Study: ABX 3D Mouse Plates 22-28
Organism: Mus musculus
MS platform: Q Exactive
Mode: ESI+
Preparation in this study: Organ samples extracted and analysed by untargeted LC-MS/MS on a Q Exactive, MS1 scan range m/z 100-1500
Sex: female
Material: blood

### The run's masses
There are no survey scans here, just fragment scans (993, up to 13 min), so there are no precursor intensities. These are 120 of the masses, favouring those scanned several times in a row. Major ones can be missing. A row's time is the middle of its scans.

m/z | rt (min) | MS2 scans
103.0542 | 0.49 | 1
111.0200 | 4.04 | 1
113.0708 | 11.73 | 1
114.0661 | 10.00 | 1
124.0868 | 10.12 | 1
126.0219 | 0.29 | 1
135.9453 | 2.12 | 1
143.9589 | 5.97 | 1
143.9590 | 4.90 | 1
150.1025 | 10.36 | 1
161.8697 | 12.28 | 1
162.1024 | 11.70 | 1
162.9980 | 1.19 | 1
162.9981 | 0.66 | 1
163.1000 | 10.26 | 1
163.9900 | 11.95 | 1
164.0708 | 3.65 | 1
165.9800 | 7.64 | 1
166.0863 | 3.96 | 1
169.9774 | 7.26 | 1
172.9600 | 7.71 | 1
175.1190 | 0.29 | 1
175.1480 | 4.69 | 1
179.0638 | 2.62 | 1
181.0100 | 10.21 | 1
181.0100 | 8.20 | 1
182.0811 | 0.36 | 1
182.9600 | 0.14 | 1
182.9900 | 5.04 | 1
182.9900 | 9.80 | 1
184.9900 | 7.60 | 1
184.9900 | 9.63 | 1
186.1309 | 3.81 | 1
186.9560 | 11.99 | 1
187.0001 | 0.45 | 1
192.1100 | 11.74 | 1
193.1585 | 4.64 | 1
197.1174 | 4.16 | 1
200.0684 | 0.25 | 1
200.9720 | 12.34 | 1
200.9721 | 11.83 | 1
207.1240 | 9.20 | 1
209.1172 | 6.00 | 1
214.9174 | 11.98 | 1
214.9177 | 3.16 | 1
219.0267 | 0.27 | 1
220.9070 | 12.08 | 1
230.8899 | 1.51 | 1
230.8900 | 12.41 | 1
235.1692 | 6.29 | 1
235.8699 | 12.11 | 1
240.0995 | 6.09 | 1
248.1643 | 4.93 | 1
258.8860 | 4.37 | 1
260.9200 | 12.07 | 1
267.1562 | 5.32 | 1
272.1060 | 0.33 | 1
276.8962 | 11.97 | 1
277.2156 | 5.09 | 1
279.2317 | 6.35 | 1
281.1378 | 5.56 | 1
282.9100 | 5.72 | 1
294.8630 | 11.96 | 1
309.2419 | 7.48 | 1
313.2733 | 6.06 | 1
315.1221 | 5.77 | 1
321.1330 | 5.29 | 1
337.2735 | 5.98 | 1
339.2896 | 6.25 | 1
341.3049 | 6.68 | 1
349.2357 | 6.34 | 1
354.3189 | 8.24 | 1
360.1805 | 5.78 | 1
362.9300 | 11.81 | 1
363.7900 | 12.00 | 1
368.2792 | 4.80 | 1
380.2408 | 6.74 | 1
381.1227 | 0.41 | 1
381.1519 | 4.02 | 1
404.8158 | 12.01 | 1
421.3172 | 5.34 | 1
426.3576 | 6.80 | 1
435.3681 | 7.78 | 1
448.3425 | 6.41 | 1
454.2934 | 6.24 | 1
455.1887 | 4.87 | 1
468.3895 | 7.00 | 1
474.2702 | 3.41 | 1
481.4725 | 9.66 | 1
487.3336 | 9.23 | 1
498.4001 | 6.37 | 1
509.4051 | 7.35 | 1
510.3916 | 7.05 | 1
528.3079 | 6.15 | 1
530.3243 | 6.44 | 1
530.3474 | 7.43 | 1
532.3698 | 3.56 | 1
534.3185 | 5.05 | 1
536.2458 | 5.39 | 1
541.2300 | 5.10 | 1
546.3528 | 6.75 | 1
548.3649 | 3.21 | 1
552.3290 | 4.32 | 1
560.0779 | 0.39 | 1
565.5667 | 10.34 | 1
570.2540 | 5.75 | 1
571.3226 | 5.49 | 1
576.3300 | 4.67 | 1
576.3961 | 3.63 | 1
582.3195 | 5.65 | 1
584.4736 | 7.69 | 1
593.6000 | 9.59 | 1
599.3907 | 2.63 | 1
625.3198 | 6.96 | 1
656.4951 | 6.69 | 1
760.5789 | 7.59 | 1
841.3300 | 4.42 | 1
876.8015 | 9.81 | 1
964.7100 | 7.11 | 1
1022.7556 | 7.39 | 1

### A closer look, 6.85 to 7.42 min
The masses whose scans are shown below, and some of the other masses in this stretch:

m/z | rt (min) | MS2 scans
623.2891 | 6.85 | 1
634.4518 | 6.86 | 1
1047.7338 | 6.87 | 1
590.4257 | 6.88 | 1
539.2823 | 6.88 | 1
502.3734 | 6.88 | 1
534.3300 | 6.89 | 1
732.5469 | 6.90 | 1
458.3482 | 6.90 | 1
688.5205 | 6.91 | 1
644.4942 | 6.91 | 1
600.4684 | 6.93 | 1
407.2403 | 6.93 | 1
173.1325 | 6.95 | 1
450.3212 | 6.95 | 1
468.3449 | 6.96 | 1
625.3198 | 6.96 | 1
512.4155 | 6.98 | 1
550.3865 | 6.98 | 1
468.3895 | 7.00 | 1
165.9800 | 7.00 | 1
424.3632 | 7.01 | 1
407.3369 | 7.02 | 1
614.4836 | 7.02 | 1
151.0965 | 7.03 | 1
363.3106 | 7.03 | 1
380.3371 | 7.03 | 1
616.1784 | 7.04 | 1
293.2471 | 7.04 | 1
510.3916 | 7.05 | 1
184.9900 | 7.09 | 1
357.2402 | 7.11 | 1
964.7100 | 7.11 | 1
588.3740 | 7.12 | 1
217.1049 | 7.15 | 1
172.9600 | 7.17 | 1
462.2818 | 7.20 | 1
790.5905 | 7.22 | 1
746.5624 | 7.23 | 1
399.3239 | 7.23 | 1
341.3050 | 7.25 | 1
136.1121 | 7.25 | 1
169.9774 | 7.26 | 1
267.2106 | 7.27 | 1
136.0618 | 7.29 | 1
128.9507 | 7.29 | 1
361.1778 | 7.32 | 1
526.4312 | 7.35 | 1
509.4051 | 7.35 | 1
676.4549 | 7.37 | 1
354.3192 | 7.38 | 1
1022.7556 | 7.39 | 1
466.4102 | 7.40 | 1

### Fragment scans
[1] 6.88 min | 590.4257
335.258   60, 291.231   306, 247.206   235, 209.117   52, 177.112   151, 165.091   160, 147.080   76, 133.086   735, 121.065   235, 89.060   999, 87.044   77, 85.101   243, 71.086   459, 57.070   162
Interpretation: C31H60NO9+; most likely C31H56O9 as [M+NH4]+. No structure assigned. Class: Phenol ethers.
Possible structures for C31H56O9 [M+NH4]+ (probability): CCCCCCCCCc1ccc(OCCOCCOCCOCCOCCOCCOCCOCCO)cc1 (0.42); CCCCCCC(C)(C)c1ccc(OCCOCCOCCOCCOCCOCCOCCOCCO)cc1 (0.07); CCC(C)CCC(CC)c1ccc(OCCOCCOCCOCCOCCOCCOCCOCCO)cc1 (0.03); not listed (0.48)
Peak assignments: 57.070 C4H9+; 71.086 C5H11+; 85.101 C6H13+; 87.044 C4H7O2+; 121.065 C8H9O+; 147.080 C10H11O+; 165.091 C10H13O2+; 209.117 C12H17O3+; 247.206 C17H27O+; 291.231 C19H31O2+

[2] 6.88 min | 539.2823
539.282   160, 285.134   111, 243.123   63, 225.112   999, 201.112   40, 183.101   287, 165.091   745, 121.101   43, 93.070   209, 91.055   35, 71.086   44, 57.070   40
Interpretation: C26H44NaO10+; most likely C26H44O10 as [M+Na]+. No structure assigned.
Peak assignments: 57.070 C4H9+; 71.086 C5H11+; 93.070 C7H9+; 121.101 C9H13+; 165.091 C10H13O2+; 183.101 C10H15O3+; 201.112 C10H17O4+; 225.112 C12H17O4+; 243.123 C12H19O5+; 285.134 C14H21O6+; 539.282 C26H44NaO10+ precursor

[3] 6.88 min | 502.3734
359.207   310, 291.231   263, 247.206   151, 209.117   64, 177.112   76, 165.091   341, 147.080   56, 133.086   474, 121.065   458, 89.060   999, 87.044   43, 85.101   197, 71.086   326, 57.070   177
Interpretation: Composition C27H52NO7+; not identified further.
Peak assignments: 57.070 C4H9+; 71.086 C5H11+; 85.101 C6H13+; 87.044 C4H7O2+; 121.065 C8H9O+; 147.080 C10H11O+; 165.091 C10H13O2+; 209.117 C12H17O3+; 247.206 C17H27O+; 359.207 C18H31O7+

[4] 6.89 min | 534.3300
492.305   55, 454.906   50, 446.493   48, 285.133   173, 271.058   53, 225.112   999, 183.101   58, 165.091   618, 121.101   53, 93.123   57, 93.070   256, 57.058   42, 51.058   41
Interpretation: C26H48NO10+; most likely C26H44O10 as [M+NH4]+. No structure assigned.
Peak assignments: 93.070 C7H9+; 121.101 C9H13+; 165.091 C10H13O2+; 183.101 C10H15O3+; 225.112 C12H17O4+; 285.133 C14H21O6+

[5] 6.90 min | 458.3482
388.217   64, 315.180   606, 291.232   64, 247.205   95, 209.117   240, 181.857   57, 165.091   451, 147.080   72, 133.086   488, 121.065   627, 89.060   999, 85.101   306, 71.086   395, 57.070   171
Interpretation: C25H48NO6+; most likely C25H44O6 as [M+NH4]+. No structure assigned.
Possible structures for C25H44O6 [M+NH4]+ (probability): CCCCCCC(C)(C)c1ccc(OCCOCCOCCOCCOCCO)cc1 (0.28); CCCCCCCCCc1ccc(OCCOCCOCCOCCOCCO)cc1 (0.14); not listed (0.58)
Peak assignments: 57.070 C4H9+; 71.086 C5H11+; 85.101 C6H13+; 121.065 C8H9O+; 147.080 C10H11O+; 165.091 C10H13O2+; 209.117 C12H17O3+; 247.205 C17H27O+; 315.180 C16H27O6+

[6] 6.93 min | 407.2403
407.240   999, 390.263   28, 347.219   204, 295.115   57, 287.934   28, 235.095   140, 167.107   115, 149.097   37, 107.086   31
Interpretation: C21H36NaO6+; most likely C21H36O6 as [M+Na]+. No structure assigned.
Peak assignments: 107.086 C8H11+; 149.097 C10H13O+; 167.107 C10H15O2+; 235.095 C11H16NaO4+; 295.115 C13H20NaO6+; 347.219 C19H32NaO4+ (loss of C2H4O2); 407.240 C21H36NaO6+ precursor

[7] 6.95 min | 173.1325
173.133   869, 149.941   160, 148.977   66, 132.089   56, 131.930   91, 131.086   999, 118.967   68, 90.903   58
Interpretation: Composition C13H17+; not identified further.
Peak assignments: 131.086 C10H11+ (loss of C3H6); 173.133 C13H17+ precursor

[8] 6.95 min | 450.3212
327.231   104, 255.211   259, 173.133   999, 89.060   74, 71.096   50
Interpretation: [M+NH4]+ of C26H40O5, probably CC(C)c1ccc2c(c1)CCC1C(C)(C(=O)OCCOCCOCCO)CCCC21C.
Possible structures for C26H40O5 [M+NH4]+ (probability): CC(C)c1ccc2c(c1)CCC1C(C)(C(=O)OCCOCCOCCO)CCCC21C (0.74); not listed (0.26)
Peak assignments: 173.133 C13H17+; 255.211 C19H27+

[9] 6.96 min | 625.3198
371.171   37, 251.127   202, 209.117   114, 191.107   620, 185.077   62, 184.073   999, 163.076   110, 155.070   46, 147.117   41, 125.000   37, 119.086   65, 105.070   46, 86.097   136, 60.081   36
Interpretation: Low-mass fragments fit 119.086 C9H11+, 86.097 C5H12N+.

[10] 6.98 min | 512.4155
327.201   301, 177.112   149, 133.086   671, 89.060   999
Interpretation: C26H58NO8+; most likely C26H54O8 as [M+NH4]+. No structure assigned.
Peak assignments: 89.060 C4H9O2+; 133.086 C6H13O3+; 177.112 C8H17O4+; 327.201 C14H31O8+

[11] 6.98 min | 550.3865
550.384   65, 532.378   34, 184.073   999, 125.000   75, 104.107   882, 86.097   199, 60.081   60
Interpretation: Lipid: LPC 20:1 (C28H56NO7P, [M+H]+). Double-bond position and branching are not determined.
Peak assignments: 60.081 C3H10N+; 86.097 C5H12N+; 104.107 C5H14NO+; 125.000 C2H6O4P+; 184.073 C5H15NO4P+; 550.384 C28H57NO7P+ precursor

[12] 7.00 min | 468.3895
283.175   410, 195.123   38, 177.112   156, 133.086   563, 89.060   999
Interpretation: C24H54NO7+; most likely C24H50O7 as [M+NH4]+. No structure assigned.
Possible structures for C24H50O7 [M+NH4]+ (probability): Hexaethylene glycol monododecyl ether, CCCCCCCCCCCCOCCOCCOCCOCCOCCOCCO (0.15); CCCCCCCCCCC(C)OCCOCCOCCOCCOCCOCCO (in silico) (0.05); CCCCCCCC(CCCC)OCCOCCOCCOCCOCCOCCO (0.04); not listed (0.76)
Peak assignments: 283.175 C12H27O7+

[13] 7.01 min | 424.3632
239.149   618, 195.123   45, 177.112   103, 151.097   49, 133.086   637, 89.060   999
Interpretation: [M+NH4]+ of C22H46O6; probably Laureth-5, CCCCCCCCCCCCOCCOCCOCCOCCOCCO or a near isomer.
Possible structures for C22H46O6 [M+NH4]+ (probability): Laureth-5, CCCCCCCCCCCCOCCOCCOCCOCCOCCO (0.49); CCCCCCCCCCC(C)OCCOCCOCCOCCOCCO (0.17); CCCCCCCCCC(CC)OCCOCCOCCOCCOCCO (0.09); CCCCCCCC(CCCC)OCCOCCOCCOCCOCCO (0.04); not listed (0.21)
Peak assignments: 151.097 C6H15O4+; 195.123 C8H19O5+; 239.149 C10H23O6+

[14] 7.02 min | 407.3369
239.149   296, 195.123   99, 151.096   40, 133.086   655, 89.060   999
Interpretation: Elutes with scan 13, and the two masses fit one molecule, C22H46O6, as [M+NH4]+ there and [M+H]+ here. [M+H]+ of C22H46O6. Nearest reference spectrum Laureth-5, C(CC)CCCCCCCCCOCCOCCOCCOCCOCCO; the fit is partial, so an isomer is as likely. The spectrum does not place double bonds or branches.
Peak assignments: 151.096 C6H15O4+; 195.123 C8H19O5+; 239.149 C10H23O6+

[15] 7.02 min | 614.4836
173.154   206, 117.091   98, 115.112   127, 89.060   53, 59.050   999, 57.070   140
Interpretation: C31H68NO10+; most likely C31H64O10 as [M+NH4]+. No structure assigned.
Possible structures for C31H64O10 [M+NH4]+ (probability): CCCCOCC(C)OCC(C)OCC(C)OCC(C)OCC(C)OCC(C)OCC(C)OCC(C)OCC(C)O (0.46); CCCCOC(C)COC(C)COC(C)COC(C)COC(C)COC(C)COC(C)COC(C)COC(C)CO (0.09); not listed (0.45)
Peak assignments: 57.070 C4H9+; 59.050 C3H7O+; 89.060 C4H9O2+; 115.112 C7H15O+; 117.091 C6H13O2+; 173.154 C10H21O2+

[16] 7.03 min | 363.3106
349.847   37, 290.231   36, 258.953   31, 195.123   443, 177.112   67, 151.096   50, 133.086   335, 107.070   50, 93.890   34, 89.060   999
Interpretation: C20H43O5+; most likely C20H42O5 as [M+H]+. No structure assigned.
Peak assignments: 107.070 C4H11O3+; 151.096 C6H15O4+; 195.123 C8H19O5+

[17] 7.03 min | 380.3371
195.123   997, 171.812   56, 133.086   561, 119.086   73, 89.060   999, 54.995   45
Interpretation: Comes out with scan 16, and together they fit one molecule, C20H42O5, as [M+H]+ there and [M+NH4]+ here. Tentatively 3,6,9,12-Tetraoxatetracosan-1-ol, CCCCCCCCCCCCOCCOCCOCCOCCO or a related isomer (C20H42O5, [M+NH4]+).
Peak assignments: 119.086 C9H11+; 195.123 C8H19O5+

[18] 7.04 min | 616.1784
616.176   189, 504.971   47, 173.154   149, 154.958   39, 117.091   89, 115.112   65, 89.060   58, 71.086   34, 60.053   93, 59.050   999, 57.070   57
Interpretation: Candidate ion formulas, none certain: C31H31NNaO11+, score 0.21. Low-mass fragments fit 173.154 C10H21O2+, 117.091 C6H13O2+, 115.112 C7H15O+, 89.060 C4H9O2+, 59.050 C3H7O+, 57.070 C4H9+.

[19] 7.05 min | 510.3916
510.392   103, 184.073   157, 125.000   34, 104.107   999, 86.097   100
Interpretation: LPC O-18:0, C26H56NO6P, [M+H]+ (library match).
Peak assignments: 86.097 C5H12N+; 104.107 C5H14NO+; 125.000 C2H6O4P+; 184.073 C5H15NO4P+; 510.392 C26H57NO6P+ precursor

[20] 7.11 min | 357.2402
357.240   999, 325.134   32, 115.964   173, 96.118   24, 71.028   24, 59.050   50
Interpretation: Best ion formula, uncertain: C18H38KO4+. This ion alone may not settle the call.

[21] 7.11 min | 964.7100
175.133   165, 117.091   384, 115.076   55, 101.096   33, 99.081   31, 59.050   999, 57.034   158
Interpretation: [M+NH4]+ of C48H98O17, probably CC(O)COC(C)COC(C)COC(C)COC(C)COC(C)COC(C)COC(C)COC(C)COC(C)COC(C)COC(C)COC(C)COC(C)COC(C)COC(C)CO. Class: Organooxygen compounds.
Possible structures for C48H98O17 [M+NH4]+ (probability): CC(O)COC(C)COC(C)COC(C)COC(C)COC(C)COC(C)COC(C)COC(C)COC(C)COC(C)COC(C)COC(C)COC(C)COC(C)COC(C)CO (0.74); not listed (0.26)
Peak assignments: 57.034 C3H5O+; 59.050 C3H7O+; 115.076 C6H11O2+; 117.091 C6H13O2+; 175.133 C9H19O3+

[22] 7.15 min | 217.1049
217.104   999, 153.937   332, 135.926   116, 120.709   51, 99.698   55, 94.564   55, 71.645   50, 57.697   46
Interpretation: Likely inorganic or metal-containing ion. A better scan would help confirm this.

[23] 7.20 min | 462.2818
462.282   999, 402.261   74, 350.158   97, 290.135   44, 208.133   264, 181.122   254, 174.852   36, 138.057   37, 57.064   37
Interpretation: Best ion formula, uncertain: C24H41NNaO6+.
Peak assignments: 181.122 C11H17O2+; 208.133 C12H18NO2+; 350.158 C16H25NNaO6+; 402.261 C22H37NNaO4+ (loss of C2H4O2); 462.282 C24H41NNaO6+ precursor

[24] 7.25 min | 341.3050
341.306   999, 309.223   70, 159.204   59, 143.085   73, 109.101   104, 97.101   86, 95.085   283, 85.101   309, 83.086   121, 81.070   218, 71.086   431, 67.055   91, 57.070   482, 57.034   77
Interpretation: Composition C21H41O3+; not identified further. Class: Glycerolipids.
Peak assignments: 57.034 C3H5O+; 57.070 C4H9+; 67.055 C5H7+; 71.086 C5H11+; 81.070 C6H9+; 83.086 C6H11+; 85.101 C6H13+; 95.085 C7H11+; 97.101 C7H13+; 109.101 C8H13+; 341.306 C21H41O3+ precursor

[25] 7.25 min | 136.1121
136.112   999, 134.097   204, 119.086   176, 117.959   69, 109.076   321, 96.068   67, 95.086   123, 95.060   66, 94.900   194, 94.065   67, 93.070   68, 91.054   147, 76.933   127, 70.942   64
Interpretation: Composition C9H14N+; not identified further.

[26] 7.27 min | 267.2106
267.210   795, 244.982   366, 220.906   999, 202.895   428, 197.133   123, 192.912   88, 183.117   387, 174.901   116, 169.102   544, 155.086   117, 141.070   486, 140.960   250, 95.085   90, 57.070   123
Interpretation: Composition C20H27+; not identified further. A better scan would help confirm this.

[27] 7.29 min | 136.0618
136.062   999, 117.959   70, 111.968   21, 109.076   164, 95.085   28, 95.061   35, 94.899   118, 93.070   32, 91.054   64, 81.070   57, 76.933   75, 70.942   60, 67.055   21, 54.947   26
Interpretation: Best ion formula, uncertain: C5H6N5+. This spectrum alone may not be enough to confirm it.

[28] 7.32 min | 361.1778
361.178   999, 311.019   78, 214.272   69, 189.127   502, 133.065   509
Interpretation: Best ion formula, uncertain: C22H26NaO3+.
Peak assignments: 133.065 C9H9O+; 189.127 C13H17O+; 361.178 C22H26NaO3+ precursor

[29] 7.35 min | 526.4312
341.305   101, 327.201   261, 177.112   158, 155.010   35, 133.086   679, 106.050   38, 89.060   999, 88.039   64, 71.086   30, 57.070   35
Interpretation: C27H60NO8+; most likely C27H56O8 as [M+NH4]+. No structure assigned.
Possible structures for C27H56O8 [M+NH4]+ (probability): CCCCCCCCCCCCCOCCOCCOCCOCCOCCOCCOCCO (0.19); CCCCCCCCCCCC(C)OCCOCCOCCOCCOCCOCCOCCO (in silico) (0.10); not listed (0.71)
Peak assignments: 327.201 C14H31O8+

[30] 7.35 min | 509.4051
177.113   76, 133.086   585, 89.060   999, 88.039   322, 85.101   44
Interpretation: Appears at about the same time as scan 29, and the two masses fit one molecule, C27H56O8, as [M+NH4]+ there and [M+H]+ here. That would make the ion C27H57O8+.
Peak assignments: 85.101 C6H13+

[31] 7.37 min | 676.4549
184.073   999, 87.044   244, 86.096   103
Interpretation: Best ion formula, uncertain: C35H67NO9P+.
Peak assignments: 86.096 C5H12N+; 87.044 C4H7O2+; 184.073 C5H15NO4P+

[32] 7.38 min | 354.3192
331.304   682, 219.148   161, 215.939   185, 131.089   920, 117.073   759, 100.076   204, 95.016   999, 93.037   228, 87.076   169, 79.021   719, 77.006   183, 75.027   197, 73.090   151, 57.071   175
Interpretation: Low-mass fragments fit 100.076 C5H10NO+.

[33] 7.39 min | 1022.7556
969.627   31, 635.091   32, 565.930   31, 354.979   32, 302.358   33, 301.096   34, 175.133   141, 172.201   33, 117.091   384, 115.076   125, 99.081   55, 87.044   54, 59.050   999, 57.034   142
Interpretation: [M+NH4]+ of C51H104O18; best candidate, uncertain: CC(O)COC(C)COC(C)COC(C)COC(C)COC(C)COC(C)COC(C)COC(C)COC(C)COC(C)COC(C)COC(C)COC(C)COC(C)COC(C)COC(C)CO.
Possible structures for C51H104O18 [M+NH4]+ (probability): CC(O)COC(C)COC(C)COC(C)COC(C)COC(C)COC(C)COC(C)COC(C)COC(C)COC(C)COC(C)COC(C)COC(C)COC(C)COC(C)COC(C)CO (0.67); not listed (0.33)
Peak assignments: 57.034 C3H5O+; 59.050 C3H7O+; 87.044 C4H7O2+; 99.081 C6H11O+; 115.076 C6H11O2+; 117.091 C6H13O2+; 175.133 C9H19O3+

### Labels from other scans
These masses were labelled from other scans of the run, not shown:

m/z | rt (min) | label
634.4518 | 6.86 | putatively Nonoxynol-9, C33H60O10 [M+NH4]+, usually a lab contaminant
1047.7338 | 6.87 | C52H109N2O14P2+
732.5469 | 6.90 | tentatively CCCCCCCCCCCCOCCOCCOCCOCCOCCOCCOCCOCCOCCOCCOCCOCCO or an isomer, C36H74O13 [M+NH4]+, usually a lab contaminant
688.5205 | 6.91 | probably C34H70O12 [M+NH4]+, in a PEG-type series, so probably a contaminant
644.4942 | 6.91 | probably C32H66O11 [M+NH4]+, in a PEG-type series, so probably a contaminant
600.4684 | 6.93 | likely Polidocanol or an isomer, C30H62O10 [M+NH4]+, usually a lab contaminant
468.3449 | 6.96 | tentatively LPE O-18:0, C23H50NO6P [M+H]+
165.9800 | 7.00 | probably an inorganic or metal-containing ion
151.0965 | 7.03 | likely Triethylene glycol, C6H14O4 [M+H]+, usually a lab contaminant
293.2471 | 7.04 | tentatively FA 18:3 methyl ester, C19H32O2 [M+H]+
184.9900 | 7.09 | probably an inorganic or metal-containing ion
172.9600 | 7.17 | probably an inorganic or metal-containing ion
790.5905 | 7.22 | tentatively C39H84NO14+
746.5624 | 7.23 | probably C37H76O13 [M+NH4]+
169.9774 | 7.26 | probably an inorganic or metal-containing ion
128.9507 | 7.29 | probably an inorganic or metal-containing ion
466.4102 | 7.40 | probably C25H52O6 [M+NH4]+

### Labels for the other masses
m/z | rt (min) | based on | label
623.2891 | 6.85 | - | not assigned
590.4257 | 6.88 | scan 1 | probably C31H56O9 [M+NH4]+
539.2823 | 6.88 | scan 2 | probably C26H44O10 [M+Na]+
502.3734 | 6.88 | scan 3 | C27H52NO7+
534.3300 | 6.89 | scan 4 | probably C26H44O10 [M+NH4]+
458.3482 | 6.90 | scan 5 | probably C25H44O6 [M+NH4]+
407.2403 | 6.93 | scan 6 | probably C21H36O6 [M+Na]+
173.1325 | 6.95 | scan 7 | C13H17+
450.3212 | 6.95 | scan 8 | likely CC(C)c1ccc2c(c1)CCC1C(C)(C(=O)OCCOCCOCCO)CCCC21C, C26H40O5 [M+NH4]+, usually a lab contaminant
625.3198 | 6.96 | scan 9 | not assigned
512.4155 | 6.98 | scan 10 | probably C26H54O8 [M+NH4]+, in a PEG-type series, so probably a contaminant
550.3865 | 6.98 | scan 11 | LPC 20:1, C28H56NO7P [M+H]+
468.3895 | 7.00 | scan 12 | probably C24H50O7 [M+NH4]+, in a PEG-type series, so probably a contaminant
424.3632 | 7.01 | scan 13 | likely Laureth-5 or an isomer, C22H46O6 [M+NH4]+, usually a lab contaminant
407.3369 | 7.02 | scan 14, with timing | probably [M+H]+ of the molecule that gives 424.3632 (likely Laureth-5 or an isomer), usually a lab contaminant
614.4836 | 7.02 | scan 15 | probably C31H64O10 [M+NH4]+
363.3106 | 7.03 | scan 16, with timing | probably [M+H]+ of the molecule that gives 380.3371 (tentatively 3,6,9,12-Tetraoxatetracosan-1-ol or an isomer), usually a lab contaminant
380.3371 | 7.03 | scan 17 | tentatively 3,6,9,12-Tetraoxatetracosan-1-ol or an isomer, C20H42O5 [M+NH4]+, usually a lab contaminant
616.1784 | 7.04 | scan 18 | not assigned
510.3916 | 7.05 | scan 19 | putatively LPC O-18:0, C26H56NO6P [M+H]+
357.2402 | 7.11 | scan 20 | tentatively C18H38KO4+
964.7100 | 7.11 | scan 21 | likely CC(O)COC(C)COC(C)COC(C)COC(C)COC(C)COC(C)COC(C)COC(C)COC(C)COC(C)COC(C)COC(C)COC(C)COC(C)COC(C)CO, C48H98O17 [M+NH4]+, usually a lab contaminant
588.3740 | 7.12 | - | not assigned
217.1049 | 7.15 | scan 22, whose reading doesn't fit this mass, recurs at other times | not assigned (perhaps background, or a peak's tail)
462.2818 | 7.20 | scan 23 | tentatively C24H41NNaO6+
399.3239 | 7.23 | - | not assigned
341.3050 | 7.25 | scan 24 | C21H41O3+
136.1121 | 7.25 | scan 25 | probably C9H14N+
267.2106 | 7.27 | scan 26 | probably C20H27+
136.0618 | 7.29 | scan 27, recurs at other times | tentatively C5H6N5+ (perhaps background, or a peak's tail)
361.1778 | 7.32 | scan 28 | tentatively C22H26NaO3+
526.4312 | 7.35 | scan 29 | probably C27H56O8 [M+NH4]+
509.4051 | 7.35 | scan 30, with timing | probably [M+H]+ of the molecule that gives 526.4312 (C27H56O8)
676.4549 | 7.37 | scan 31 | tentatively C35H67NO9P+
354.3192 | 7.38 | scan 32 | not assigned
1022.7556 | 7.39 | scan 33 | tentatively CC(O)COC(C)COC(C)COC(C)COC(C)COC(C)COC(C)COC(C)COC(C)COC(C)COC(C)COC(C)COC(C)COC(C)COC(C)COC(C)COC(C)CO, C51H104O18 [M+NH4]+, usually a lab contaminant

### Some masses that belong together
- At 7.01 min, 2 masses probably come from one molecule, likely Laureth-5 or an isomer (C22H46O6), usually a lab contaminant: 424.3632 [M+NH4]+ and 407.3369 [M+H]+.
- At 7.03 min, 2 masses probably come from one molecule, tentatively 3,6,9,12-Tetraoxatetracosan-1-ol or an isomer (C20H42O5), usually a lab contaminant: 380.3371 [M+NH4]+ and 363.3106 [M+H]+.
- At 7.35 min, 2 masses probably come from one molecule, C27H56O8: 526.4312 [M+NH4]+ and 509.4051 [M+H]+.